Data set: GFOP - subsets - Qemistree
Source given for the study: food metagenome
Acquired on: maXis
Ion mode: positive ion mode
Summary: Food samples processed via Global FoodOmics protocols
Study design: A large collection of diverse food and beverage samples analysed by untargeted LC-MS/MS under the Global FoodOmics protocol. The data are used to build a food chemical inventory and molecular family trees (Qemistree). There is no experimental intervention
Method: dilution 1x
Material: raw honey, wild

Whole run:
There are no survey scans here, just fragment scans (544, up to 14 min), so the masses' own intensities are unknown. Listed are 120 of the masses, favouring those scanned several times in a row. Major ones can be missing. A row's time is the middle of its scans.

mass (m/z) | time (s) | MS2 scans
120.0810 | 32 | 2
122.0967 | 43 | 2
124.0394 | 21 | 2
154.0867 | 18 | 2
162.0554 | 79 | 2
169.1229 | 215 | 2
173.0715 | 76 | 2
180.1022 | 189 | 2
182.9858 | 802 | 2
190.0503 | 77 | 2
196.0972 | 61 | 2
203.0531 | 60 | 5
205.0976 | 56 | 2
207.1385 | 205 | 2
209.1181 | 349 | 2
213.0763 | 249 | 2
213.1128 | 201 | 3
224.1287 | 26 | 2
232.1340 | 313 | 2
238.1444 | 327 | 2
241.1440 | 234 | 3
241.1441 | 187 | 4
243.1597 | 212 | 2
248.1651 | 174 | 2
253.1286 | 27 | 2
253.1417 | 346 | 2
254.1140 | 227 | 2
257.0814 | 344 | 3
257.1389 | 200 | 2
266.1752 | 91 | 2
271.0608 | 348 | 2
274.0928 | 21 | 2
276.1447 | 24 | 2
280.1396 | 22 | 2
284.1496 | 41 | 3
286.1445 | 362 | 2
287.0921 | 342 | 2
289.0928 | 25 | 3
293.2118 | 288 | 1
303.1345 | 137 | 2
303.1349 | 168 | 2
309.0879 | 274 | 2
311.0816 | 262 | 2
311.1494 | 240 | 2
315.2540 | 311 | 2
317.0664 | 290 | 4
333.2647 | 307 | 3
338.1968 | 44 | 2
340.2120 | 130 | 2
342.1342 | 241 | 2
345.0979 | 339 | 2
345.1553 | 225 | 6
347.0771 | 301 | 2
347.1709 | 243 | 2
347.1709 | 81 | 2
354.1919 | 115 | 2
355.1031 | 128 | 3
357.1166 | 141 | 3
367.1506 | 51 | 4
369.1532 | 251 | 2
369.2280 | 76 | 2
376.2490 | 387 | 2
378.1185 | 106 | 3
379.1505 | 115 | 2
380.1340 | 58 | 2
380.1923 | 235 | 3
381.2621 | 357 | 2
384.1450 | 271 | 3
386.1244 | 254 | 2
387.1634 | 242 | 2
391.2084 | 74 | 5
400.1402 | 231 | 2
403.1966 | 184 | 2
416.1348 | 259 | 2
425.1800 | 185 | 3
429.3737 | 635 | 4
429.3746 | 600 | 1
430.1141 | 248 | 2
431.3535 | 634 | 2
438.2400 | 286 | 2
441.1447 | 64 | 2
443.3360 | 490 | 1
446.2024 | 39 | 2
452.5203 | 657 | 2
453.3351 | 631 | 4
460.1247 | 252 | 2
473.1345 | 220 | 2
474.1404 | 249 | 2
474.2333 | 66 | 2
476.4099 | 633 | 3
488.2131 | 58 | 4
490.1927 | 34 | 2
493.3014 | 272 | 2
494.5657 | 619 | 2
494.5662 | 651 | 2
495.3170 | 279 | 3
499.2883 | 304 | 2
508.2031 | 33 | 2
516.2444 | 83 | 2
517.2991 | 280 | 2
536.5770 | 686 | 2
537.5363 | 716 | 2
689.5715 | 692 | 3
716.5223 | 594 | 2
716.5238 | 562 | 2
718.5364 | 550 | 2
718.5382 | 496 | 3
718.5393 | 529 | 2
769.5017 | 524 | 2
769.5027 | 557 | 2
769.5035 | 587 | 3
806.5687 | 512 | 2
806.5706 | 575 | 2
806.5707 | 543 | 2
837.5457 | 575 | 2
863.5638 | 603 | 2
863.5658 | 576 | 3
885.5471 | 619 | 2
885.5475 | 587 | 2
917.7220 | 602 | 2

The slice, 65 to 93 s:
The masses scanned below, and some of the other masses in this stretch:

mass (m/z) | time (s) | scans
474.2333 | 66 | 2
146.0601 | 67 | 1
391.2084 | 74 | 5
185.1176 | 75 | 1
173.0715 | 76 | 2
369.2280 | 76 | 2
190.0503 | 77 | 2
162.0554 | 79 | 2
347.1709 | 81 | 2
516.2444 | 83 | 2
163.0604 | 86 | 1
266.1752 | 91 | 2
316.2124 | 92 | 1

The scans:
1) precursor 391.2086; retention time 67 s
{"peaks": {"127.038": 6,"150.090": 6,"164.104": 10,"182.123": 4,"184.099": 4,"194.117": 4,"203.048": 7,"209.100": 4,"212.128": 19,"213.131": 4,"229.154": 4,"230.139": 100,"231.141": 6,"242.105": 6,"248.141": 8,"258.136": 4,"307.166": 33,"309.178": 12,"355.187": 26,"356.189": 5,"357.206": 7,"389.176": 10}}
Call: Likely formula C17H30N2O8 ([M+H]+, ion C17H31N2O8+). Likely class: Carboxylic acids and derivatives.
Peak formulas, by exact mass:
- 194.117 C11H16NO2+
- 212.128 C11H18NO3+
- 230.139 C11H20NO4+
- 307.166 C16H23N2O4+
- 355.187 C17H27N2O6+ loss of 2 H2O
Candidates for C17H30N2O8 [M+H]+, with the chance of each:
- CC(C)CC(NCC(=O)C(O)C(O)C(O)CO)C(=O)N1CCCC1C(=O)O (in silico), p=17%
- CCC(C)C(NCC(=O)C(O)C(O)C(O)CO)C(=O)N1CCCC1C(=O)O (in silico), p=3%
- not listed, p=80%

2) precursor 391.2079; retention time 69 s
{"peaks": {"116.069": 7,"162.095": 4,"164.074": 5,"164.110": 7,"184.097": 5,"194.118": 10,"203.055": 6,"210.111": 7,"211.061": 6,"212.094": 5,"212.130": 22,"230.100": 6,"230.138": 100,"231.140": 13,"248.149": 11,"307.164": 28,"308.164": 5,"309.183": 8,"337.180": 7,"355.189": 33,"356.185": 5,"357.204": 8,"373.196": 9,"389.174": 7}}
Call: Tentative composition C17H31N2O8+. This scan alone may not settle the call.

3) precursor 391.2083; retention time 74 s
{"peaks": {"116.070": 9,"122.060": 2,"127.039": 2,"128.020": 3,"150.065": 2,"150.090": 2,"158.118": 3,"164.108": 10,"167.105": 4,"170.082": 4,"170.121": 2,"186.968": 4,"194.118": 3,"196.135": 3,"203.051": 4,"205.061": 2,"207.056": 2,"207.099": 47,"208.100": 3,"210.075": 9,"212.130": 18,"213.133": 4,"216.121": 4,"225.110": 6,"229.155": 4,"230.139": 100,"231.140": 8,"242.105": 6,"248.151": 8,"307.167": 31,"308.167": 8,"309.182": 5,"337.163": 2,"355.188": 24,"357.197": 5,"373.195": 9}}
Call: Likely formula C17H30N2O8 ([M+H]+, ion C17H31N2O8+). Likely class: Carboxylic acids and derivatives.
Peak formulas, by exact mass:
- 116.070 C5H10NO2+
- 164.108 C10H14NO+
- 203.051 C3H11N2O8+
- 212.130 C14H16N2+•
- 230.139 C11H20NO4+
- 309.182 C16H25N2O4+
- 355.188 C17H27N2O6+ loss of 2 H2O
Candidates for C17H30N2O8 [M+H]+, with the chance of each:
- CC(C)CC(NCC(=O)C(O)C(O)C(O)CO)C(=O)N1CCCC1C(=O)O (in silico), p=17%
- CCC(C)C(NCC(=O)C(O)C(O)C(O)CO)C(=O)N1CCCC1C(=O)O (in silico), p=3%
- not listed, p=80%

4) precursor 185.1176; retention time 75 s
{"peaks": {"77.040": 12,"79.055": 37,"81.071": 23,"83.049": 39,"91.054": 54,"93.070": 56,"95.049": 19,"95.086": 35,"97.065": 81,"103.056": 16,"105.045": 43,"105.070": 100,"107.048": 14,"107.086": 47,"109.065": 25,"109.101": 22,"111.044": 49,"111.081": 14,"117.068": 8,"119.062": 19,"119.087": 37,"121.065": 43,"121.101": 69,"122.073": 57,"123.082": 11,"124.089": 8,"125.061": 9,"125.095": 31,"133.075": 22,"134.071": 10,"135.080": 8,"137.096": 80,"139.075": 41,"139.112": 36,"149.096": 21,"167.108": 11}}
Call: Composition C10H17O3+; not identified further.
Peak formulas, by exact mass:
- 79.055 C6H7+
- 81.071 C6H9+
- 83.049 C5H7O+
- 91.054 C7H7+
- 93.070 C7H9+ loss of C3H8O3
- 95.049 C6H7O+ loss of C4H10O2
- 95.086 C7H11+ loss of C3H6O3
- 97.065 C6H9O+ loss of C4H8O2
- 105.070 C8H9+
- 107.086 C8H11+ loss of C2H6O3
- 109.065 C7H9O+ loss of C3H8O2
- 109.101 C8H13+ loss of C2H4O3
- 111.044 C6H7O2+ loss of C4H10O
- 111.081 C7H11O+ loss of C3H6O2
- 119.087 C9H11+
- 121.065 C8H9O+
- 121.101 C9H13+ loss of CH2O2 + H2O
- 122.073 C8H10O+•
- 125.061 C7H9O2+ loss of C3H8O
- 135.080 C9H11O+
- 137.096 C9H13O+ loss of CH4O2
- 139.075 C8H11O2+ loss of C2H6O
- 139.112 C9H15O+ loss of CH2O2
- 149.096 C10H13O+ loss of 2 H2O

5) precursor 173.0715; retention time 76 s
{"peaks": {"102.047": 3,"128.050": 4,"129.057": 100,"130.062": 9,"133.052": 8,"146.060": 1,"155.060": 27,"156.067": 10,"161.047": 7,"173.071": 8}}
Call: Likely formula C10H8N2O ([M+H]+, ion C10H9N2O+).
Peak formulas, by exact mass:
- 128.050 C9H6N+ loss of CH3NO
- 129.057 C9H7N+•
- 155.060 C10H7N2+ loss of H2O
- 173.071 C10H9N2O+ (precursor)
Candidates for C10H8N2O [M+H]+, with the chance of each:
- 4-quinolylaldoxime, ON=Cc1ccnc2ccccc12, p=9%
- N-(quinolin-6-ylmethylidene)hydroxylamine, ON=Cc1ccc2ncccc2c1, p=6%
- not listed, p=85%

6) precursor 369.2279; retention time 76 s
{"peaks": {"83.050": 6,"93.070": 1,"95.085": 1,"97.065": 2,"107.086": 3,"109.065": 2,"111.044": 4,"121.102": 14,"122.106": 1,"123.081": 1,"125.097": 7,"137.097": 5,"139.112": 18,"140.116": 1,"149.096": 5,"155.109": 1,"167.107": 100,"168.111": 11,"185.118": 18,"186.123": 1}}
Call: Composition C20H33O6+; not identified further.
Peak formulas, by exact mass:
- 83.050 C5H7O+
- 111.044 C6H7O2+
- 121.102 C9H13+
- 125.097 C8H13O+
- 137.097 C9H13O+
- 139.112 C9H15O+
- 149.096 C10H13O+
- 167.107 C10H15O2+
- 185.118 C10H17O3+

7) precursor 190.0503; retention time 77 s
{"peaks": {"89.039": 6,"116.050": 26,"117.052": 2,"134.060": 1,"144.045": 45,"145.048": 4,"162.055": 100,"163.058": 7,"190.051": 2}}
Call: [M+H]+ of Kynurenic acid (C10H7NO3); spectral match. C(=O)(O)c1cc(=O)c2ccccc2[nH]1 The spectrum does not separate it from 1-oxo-1,2-dihydroisoquinoline-3-carboxylic acid (O=C(O)c1cc2ccccc2c(=O)[nH]1). (Organoheterocyclic compounds / Quinolines and derivatives).
Peak formulas, by exact mass:
- 89.039 C7H5+
- 116.050 C8H6N+ loss of C2H2O3
- 134.060 C8H8NO+ loss of C2O2
- 144.045 C9H6NO+ loss of CH2O2
- 162.055 C9H8NO2+ loss of CO
- 190.051 C10H8NO3+ (precursor)

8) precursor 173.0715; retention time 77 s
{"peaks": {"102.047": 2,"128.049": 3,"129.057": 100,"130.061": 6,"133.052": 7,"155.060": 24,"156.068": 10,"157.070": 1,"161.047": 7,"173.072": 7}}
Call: Likely formula C10H8N2O ([M+H]+, ion C10H9N2O+).
Peak formulas, by exact mass:
- 129.057 C9H7N+•
- 155.060 C10H7N2+ loss of H2O
- 156.068 C10H8N2+•
- 173.072 C10H9N2O+ (precursor)
Candidates for C10H8N2O [M+H]+, with the chance of each:
- 4-quinolylaldoxime, ON=Cc1ccnc2ccccc12, p=9%
- N-(quinolin-6-ylmethylidene)hydroxylamine, ON=Cc1ccc2ncccc2c1, p=6%
- not listed, p=85%

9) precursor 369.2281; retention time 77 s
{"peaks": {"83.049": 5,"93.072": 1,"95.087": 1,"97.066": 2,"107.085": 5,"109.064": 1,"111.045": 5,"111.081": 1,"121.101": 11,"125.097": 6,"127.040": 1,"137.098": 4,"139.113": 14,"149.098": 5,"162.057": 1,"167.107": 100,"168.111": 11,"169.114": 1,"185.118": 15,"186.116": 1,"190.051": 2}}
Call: Composition C20H33O6+; not identified further.
Peak formulas, by exact mass:
- 83.049 C5H7O+
- 107.085 C8H11+
- 111.045 C6H7O2+
- 121.101 C9H13+
- 125.097 C8H13O+
- 139.113 C9H15O+
- 167.107 C10H15O2+
- 185.118 C10H17O3+

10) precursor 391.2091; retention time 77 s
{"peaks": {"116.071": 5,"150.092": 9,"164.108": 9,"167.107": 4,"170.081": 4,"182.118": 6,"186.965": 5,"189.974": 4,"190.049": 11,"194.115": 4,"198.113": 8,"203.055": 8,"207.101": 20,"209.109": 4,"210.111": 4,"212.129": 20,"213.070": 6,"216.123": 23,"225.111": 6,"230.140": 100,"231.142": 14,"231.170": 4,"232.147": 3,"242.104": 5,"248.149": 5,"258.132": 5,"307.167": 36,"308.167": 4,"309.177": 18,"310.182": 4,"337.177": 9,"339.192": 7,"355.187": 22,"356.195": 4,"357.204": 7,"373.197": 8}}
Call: Likely formula C17H30N2O8 ([M+H]+, ion C17H31N2O8+). Likely class: Carboxylic acids and derivatives.
Peak formulas, by exact mass:
- 116.071 C5H10NO2+
- 150.092 C9H12NO+
- 164.108 C10H14NO+
- 182.118 C10H16NO2+
- 190.049 C10H8NO3+
- 198.113 C10H16NO3+
- 203.055 C8H11O6+
- 207.101 C12H15O3+
- 212.129 C11H18NO3+
- 213.070 C17H9+
- 216.123 C10H18NO4+
- 230.140 C11H20NO4+
- 248.149 C11H22NO5+
- 307.167 C16H23N2O4+
- 337.177 C17H25N2O5+ loss of 3 H2O
- 355.187 C17H27N2O6+ loss of 2 H2O
- 373.197 C17H29N2O7+ loss of H2O
Candidates for C17H30N2O8 [M+H]+, with the chance of each:
- CC(C)CC(NCC(=O)C(O)C(O)C(O)CO)C(=O)N1CCCC1C(=O)O (in silico), p=17%
- CCC(C)C(NCC(=O)C(O)C(O)C(O)CO)C(=O)N1CCCC1C(=O)O (in silico), p=3%
- not listed, p=80%

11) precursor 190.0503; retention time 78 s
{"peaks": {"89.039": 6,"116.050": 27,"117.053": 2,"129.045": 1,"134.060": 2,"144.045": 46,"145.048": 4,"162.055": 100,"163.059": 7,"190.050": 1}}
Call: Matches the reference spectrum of Kynurenic acid. Formula C10H7NO3, ion [M+H]+, structure c1(=O)cc(C(=O)O)[nH]c2ccccc12. Could also be 1-oxo-1,2-dihydroisoquinoline-3-carboxylic acid (O=C(O)c1cc2ccccc2c(=O)[nH]1). Belongs to Organoheterocyclic compounds / Quinolines and derivatives.
Peak formulas, by exact mass:
- 89.039 C7H5+
- 116.050 C8H6N+ loss of C2H2O3
- 134.060 C8H8NO+ loss of C2O2
- 144.045 C9H6NO+ loss of CH2O2
- 162.055 C9H8NO2+ loss of CO
- 190.050 C10H8NO3+ (precursor)

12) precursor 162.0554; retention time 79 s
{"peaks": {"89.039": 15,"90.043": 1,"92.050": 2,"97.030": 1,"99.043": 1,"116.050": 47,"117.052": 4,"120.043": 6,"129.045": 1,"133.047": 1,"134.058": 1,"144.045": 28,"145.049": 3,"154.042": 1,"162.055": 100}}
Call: Composition C9H8NO2+; not identified further. Likely class: Quinolines and derivatives. May be an in-source fragment.
Peak formulas, by exact mass:
- 89.039 C7H5+ loss of C2H3NO2
- 92.050 C6H6N+ loss of C3H2O2
- 116.050 C8H6N+ loss of CH2O2
- 144.045 C9H6NO+ loss of H2O
- 162.055 C9H8NO2+ (precursor)

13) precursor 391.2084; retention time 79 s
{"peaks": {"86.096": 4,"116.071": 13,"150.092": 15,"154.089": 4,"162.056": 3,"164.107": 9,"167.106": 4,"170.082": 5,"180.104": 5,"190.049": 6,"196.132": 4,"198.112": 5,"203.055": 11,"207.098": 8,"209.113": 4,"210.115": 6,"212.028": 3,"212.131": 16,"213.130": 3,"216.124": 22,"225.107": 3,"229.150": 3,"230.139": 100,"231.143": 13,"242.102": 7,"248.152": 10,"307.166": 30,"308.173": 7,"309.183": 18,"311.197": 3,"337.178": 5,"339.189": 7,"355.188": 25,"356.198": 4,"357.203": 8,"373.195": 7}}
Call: Likely formula C17H30N2O8 ([M+H]+, ion C17H31N2O8+). Likely class: Carboxylic acids and derivatives.
Peak formulas, by exact mass:
- 116.071 C5H10NO2+
- 150.092 C9H12NO+
- 164.107 C10H14NO+
- 170.082 C8H12NO3+
- 190.049 C10H8NO3+
- 198.112 C10H16NO3+
- 203.055 C8H11O6+
- 207.098 C7H15N2O5+
- 212.131 C14H16N2+•
- 216.124 C10H18NO4+
- 230.139 C11H20NO4+
- 248.152 C14H20N2O2+•
- 307.166 C16H23N2O4+
- 355.188 C17H27N2O6+ loss of 2 H2O
Candidates for C17H30N2O8 [M+H]+, with the chance of each:
- CC(C)CC(NCC(=O)C(O)C(O)C(O)CO)C(=O)N1CCCC1C(=O)O (in silico), p=17%
- CCC(C)C(NCC(=O)C(O)C(O)C(O)CO)C(=O)N1CCCC1C(=O)O (in silico), p=3%
- not listed, p=80%

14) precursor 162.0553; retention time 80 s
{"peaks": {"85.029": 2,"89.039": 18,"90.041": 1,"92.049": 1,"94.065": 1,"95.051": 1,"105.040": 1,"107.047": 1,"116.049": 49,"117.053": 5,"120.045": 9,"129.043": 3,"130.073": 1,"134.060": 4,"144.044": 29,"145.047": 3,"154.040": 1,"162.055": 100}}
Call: Composition C9H8NO2+; not identified further. Likely class: Quinolines and derivatives. May be an in-source fragment.
Peak formulas, by exact mass:
- 85.029 C4H5O2+ loss of C5H3N
- 89.039 C7H5+ loss of C2H3NO2
- 116.049 C8H6N+ loss of CH2O2
- 120.045 C7H6NO+ loss of C2H2O
- 134.060 C8H8NO+ loss of CO
- 144.044 C9H6NO+ loss of H2O
- 162.055 C9H8NO2+ (precursor)

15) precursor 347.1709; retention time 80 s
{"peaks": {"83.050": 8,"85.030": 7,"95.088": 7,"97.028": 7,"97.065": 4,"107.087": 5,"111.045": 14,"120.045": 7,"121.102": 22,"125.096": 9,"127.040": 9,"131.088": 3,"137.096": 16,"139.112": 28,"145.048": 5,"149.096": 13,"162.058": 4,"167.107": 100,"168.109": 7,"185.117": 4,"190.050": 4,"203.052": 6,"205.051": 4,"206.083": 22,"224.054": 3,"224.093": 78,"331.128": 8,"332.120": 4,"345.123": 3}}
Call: Tentative composition C16H27O8+.
Peak formulas, by exact mass:
- 83.050 C5H7O+
- 97.028 C5H5O2+
- 111.045 C6H7O2+
- 121.102 C9H13+
- 125.096 C8H13O+
- 137.096 C9H13O+
- 139.112 C9H15O+
- 149.096 C10H13O+
- 167.107 C10H15O2+
- 185.117 C10H17O3+

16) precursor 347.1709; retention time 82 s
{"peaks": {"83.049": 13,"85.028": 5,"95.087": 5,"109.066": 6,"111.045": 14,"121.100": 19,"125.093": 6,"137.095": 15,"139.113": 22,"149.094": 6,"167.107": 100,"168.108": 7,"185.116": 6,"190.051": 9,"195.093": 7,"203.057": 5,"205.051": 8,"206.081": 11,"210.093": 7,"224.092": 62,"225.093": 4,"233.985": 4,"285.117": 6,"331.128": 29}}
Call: Tentative composition C16H27O8+.
Peak formulas, by exact mass:
- 83.049 C5H7O+
- 85.028 C4H5O2+
- 109.066 C7H9O+
- 111.045 C6H7O2+
- 139.113 C9H15O+
- 167.107 C10H15O2+

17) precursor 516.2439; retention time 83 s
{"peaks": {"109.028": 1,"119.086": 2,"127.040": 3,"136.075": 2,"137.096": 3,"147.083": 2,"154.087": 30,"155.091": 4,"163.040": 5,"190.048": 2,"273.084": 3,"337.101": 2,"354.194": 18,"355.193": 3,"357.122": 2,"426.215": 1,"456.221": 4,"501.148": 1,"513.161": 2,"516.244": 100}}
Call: By mass alone: 154.087 C8H12NO2+, 137.096 C9H13O+, 119.086 C9H11+.

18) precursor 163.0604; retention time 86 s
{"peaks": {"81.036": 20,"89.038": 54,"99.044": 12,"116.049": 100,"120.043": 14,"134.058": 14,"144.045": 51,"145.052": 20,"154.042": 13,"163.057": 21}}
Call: Tentative composition C6H11O5+. May be an in-source fragment.

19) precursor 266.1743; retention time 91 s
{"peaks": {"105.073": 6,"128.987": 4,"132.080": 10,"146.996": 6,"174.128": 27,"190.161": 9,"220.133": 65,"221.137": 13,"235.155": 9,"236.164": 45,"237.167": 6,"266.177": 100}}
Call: Precursor loses CH2O to 236.164, C2H6O to 220.133. By mass alone: 174.128 C12H16N+.

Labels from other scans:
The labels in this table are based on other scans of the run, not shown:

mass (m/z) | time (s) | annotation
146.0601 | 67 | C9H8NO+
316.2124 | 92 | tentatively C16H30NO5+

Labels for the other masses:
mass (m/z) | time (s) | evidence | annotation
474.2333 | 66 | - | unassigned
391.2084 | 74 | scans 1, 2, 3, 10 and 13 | probably C17H30N2O8 [M+H]+
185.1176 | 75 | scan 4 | C10H17O3+
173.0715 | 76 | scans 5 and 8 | probably C10H8N2O [M+H]+
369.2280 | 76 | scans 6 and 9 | C20H33O6+
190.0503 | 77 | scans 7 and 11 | putatively Kynurenic acid or an isomer, C10H7NO3 [M+H]+
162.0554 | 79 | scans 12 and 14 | C9H8NO2+
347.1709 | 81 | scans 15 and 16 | tentatively C16H27O8+
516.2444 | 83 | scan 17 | unassigned
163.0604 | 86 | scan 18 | tentatively C6H11O5+
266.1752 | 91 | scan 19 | unassigned